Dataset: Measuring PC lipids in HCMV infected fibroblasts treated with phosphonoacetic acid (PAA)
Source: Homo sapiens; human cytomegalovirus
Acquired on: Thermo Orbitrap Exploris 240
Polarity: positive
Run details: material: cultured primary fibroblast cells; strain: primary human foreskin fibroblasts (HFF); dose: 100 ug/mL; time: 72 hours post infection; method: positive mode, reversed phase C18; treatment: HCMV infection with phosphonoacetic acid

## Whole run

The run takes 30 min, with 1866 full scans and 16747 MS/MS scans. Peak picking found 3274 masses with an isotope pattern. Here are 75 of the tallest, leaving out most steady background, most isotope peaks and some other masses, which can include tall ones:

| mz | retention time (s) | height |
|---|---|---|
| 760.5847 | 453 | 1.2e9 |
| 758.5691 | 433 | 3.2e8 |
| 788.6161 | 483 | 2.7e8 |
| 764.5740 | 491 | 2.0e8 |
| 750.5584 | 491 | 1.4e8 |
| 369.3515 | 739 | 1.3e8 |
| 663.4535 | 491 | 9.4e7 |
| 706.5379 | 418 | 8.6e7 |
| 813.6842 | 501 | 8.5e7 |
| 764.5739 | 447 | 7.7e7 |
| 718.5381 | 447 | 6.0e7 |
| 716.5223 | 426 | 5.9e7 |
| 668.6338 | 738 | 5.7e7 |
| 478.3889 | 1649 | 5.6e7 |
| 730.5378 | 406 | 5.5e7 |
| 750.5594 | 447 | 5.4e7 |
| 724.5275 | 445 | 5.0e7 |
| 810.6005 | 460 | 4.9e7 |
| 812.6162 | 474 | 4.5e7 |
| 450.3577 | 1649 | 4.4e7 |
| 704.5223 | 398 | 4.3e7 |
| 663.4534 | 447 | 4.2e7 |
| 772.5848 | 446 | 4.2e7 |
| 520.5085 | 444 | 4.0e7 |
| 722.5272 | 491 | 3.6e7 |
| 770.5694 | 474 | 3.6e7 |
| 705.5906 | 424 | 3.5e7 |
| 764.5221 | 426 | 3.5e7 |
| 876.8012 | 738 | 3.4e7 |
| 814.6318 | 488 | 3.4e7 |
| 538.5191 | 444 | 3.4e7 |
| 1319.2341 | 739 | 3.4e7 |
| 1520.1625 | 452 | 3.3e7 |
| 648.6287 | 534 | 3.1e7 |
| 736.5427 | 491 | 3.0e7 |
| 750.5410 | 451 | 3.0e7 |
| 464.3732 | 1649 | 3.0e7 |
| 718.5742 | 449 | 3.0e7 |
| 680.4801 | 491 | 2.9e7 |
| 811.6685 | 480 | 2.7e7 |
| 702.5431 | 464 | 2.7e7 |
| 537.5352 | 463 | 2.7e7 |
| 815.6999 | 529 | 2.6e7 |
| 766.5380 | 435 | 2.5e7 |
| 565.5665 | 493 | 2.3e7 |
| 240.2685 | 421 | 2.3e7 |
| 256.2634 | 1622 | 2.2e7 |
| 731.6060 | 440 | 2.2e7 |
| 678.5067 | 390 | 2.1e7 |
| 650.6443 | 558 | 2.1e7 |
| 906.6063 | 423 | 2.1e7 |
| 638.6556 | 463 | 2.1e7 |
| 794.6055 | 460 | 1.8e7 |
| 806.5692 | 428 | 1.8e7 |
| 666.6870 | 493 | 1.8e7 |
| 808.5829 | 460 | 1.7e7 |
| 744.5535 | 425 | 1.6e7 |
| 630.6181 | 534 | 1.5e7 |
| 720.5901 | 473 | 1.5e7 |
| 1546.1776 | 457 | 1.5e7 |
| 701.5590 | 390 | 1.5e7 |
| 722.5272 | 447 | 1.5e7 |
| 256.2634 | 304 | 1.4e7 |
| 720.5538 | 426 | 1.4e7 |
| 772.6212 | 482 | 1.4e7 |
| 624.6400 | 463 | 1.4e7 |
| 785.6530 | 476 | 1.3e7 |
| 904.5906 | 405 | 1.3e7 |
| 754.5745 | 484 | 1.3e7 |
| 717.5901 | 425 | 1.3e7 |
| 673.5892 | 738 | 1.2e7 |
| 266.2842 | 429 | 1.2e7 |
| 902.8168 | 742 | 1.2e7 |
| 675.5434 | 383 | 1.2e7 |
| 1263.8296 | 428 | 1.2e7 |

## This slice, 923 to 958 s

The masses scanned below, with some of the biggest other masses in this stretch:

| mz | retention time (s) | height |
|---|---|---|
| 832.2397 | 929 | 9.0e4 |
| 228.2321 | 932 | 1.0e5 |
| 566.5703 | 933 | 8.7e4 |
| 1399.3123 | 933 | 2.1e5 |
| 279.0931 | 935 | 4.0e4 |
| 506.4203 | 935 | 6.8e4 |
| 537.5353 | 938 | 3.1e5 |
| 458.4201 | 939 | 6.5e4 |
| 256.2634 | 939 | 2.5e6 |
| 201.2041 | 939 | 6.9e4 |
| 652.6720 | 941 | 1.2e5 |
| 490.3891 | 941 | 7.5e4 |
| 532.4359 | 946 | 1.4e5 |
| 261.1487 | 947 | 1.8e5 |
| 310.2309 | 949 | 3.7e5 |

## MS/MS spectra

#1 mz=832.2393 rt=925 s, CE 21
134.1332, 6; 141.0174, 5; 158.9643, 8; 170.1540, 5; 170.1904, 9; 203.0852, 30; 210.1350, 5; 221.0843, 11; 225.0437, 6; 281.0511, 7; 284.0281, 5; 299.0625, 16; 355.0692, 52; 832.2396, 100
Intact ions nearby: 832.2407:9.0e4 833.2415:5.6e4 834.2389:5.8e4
Not annotated.

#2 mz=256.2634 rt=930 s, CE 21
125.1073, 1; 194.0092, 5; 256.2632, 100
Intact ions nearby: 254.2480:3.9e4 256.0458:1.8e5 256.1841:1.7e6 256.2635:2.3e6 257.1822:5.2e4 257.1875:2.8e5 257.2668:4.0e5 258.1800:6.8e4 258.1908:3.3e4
Composition C16H34NO+; not identified further. Possibly formed in the source.

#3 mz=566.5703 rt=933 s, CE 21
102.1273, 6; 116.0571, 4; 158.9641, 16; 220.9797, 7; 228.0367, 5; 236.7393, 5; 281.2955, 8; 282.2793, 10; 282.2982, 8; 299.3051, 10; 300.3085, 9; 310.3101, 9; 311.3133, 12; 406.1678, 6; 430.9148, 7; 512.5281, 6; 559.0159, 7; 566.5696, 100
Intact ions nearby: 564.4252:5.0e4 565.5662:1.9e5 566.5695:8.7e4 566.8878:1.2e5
Composition C36H73N2O2+; not identified further. What was isolated is the M+1 isotope of that ion. The spectrum may be mixed.

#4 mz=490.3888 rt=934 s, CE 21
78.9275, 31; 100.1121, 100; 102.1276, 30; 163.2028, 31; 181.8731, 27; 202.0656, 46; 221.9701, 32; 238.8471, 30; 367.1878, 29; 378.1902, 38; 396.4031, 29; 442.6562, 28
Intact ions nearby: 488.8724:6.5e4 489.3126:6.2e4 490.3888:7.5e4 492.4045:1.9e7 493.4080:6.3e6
Composition C30H52NO4+; not identified further. Much of the strong signal is not assigned to this ion.

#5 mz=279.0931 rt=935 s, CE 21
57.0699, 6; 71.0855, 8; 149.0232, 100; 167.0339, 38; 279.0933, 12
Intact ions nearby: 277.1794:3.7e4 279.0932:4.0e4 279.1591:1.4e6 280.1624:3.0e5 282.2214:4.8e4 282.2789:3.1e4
Best ion formula, uncertain: C18H16OP+. The call may need more than this one scan. Much of the strong signal is not assigned to this ion. The spectrum may be mixed.

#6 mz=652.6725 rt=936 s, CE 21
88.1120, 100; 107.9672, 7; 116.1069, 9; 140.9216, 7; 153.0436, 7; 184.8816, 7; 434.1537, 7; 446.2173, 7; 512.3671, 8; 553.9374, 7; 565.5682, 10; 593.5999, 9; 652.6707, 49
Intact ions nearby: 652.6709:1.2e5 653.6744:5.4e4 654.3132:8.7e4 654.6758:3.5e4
Not annotated.

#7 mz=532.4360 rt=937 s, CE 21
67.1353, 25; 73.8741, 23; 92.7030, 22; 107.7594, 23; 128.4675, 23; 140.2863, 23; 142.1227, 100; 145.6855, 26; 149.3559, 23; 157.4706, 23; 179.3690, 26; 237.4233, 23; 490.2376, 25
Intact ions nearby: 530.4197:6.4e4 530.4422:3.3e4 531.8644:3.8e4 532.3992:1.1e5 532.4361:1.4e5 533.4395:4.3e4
Best ion formula, uncertain: C33H58NO4+. This scan alone may not settle the call. Much of the strong signal is not assigned to this ion. The spectrum may be mixed.

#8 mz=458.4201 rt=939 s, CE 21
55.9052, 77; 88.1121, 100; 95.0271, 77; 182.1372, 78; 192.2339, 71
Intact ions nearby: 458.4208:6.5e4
Best ion formula, uncertain: C27H56NO4+. This scan alone may not settle the call. Much of the strong signal is not assigned to this ion.

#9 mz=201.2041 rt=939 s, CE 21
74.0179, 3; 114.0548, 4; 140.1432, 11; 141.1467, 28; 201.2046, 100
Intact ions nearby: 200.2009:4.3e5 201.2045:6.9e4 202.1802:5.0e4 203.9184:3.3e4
Composition C12H26NO+; not identified further. What was isolated is the M+1 isotope of that ion.

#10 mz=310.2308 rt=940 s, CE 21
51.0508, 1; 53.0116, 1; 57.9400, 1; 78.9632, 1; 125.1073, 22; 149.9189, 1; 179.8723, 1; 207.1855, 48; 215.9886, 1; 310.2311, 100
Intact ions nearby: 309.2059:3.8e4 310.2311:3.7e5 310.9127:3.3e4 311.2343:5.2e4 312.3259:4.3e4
Tentatively N,N'-dicyclohexylthiomorpholine-4-carboximidamide, C1CCC(N=C(NC2CCCCC2)N2CCSCC2)CC1 (C17H31N3S, [M+H]+). (p = 0.57).
Ranked candidates for C17H31N3S [M+H]+:
  N,N'-dicyclohexylthiomorpholine-4-carboximidamide, C1CCC(N=C(NC2CCCCC2)N2CCSCC2)CC1 0.57
  not listed 0.43
Peak formulas, by exact mass:
  125.1073 = C7H13N2+
  207.1855 = C13H23N2+
  310.2311 = precursor

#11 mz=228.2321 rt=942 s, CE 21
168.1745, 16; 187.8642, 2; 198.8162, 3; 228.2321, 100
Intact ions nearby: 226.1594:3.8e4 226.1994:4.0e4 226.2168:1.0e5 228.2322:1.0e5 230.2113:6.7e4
Composition C14H30NO+; not identified further. (p = 0.93).
Peak formulas, by exact mass:
  168.1745 = C11H22N+ loss of C3H8O
  228.2321 = precursor

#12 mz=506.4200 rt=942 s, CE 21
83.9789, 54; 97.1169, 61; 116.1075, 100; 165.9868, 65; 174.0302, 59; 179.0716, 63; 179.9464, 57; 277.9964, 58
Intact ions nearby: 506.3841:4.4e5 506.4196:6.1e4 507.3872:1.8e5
Best ion formula, uncertain: C31H56NO4+. This scan alone may not settle the call. Much of the strong signal is not assigned to this ion. The spectrum may be mixed.

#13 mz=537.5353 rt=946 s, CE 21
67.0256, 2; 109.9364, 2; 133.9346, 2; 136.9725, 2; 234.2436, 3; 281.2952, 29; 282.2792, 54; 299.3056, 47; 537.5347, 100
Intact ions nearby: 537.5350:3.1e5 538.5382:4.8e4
Likely N-[2-(hexadecanoylamino)ethyl]hexadecanamide, CCCCCCCCCCCCCCCC(=O)NCCNC(=O)CCCCCCCCCCCCCCC or a close isomer (C34H68N2O2, [M+H]+). (p = 0.72).
Peak formulas, by exact mass:
  281.2952 = C18H37N2+
  282.2792 = C18H36NO+
  299.3056 = C18H39N2O+
  537.5347 = precursor

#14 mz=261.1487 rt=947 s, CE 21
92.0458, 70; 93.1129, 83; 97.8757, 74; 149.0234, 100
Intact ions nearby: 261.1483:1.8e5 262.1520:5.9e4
Best ion formula, uncertain: C16H21O3+.

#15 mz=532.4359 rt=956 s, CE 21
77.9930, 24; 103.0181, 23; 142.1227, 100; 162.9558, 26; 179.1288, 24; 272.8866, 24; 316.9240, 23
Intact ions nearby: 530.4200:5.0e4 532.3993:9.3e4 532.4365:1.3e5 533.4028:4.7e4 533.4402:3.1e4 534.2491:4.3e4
Best ion formula, uncertain: C33H58NO4+. This scan alone may not settle the call. (p = 0.72).
Peak formulas, by exact mass:
  142.1227 = C8H16NO+

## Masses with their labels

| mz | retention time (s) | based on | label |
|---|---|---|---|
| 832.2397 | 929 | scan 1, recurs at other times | unlabelled (perhaps background, or a peak's tail) |
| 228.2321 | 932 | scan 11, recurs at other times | C14H30NO+ (perhaps background, or a peak's tail) |
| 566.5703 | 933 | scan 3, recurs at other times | perhaps an isotope peak of C36H73N2O2+ (perhaps background, or a peak's tail) |
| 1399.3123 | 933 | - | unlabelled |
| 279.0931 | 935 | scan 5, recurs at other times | tentatively C18H16OP+ (the spectrum may be mixed) (perhaps background, or a peak's tail) |
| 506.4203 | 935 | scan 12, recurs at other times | tentatively C31H56NO4+ (the spectrum may be mixed) (perhaps background, or a peak's tail) |
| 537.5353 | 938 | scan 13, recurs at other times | likely N-[2-(hexadecanoylamino)ethyl]hexadecanamide or an isomer, C34H68N2O2 [M+H]+, usually a lab contaminant (perhaps background, or a peak's tail) |
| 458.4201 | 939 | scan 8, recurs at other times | tentatively C27H56NO4+ (the spectrum may be mixed) (perhaps background, or a peak's tail) |
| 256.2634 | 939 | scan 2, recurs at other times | probably C16H34NO+ (perhaps background, or a peak's tail) |
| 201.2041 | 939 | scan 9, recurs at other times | perhaps an isotope peak of C12H26NO+ (perhaps background, or a peak's tail) |
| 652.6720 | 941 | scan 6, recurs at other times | unlabelled (perhaps background, or a peak's tail) |
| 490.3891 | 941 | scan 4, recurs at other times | probably C30H52NO4+ (the spectrum may be mixed) (perhaps background, or a peak's tail) |
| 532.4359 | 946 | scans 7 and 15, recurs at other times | tentatively C33H58NO4+ (the spectrum may be mixed) (perhaps background, or a peak's tail) |
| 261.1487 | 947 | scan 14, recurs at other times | tentatively C16H21O3+ (perhaps background, or a peak's tail) |
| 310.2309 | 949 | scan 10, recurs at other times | tentatively N,N'-dicyclohexylthiomorpholine-4-carboximidamide, C17H31N3S [M+H]+ (perhaps background, or a peak's tail) |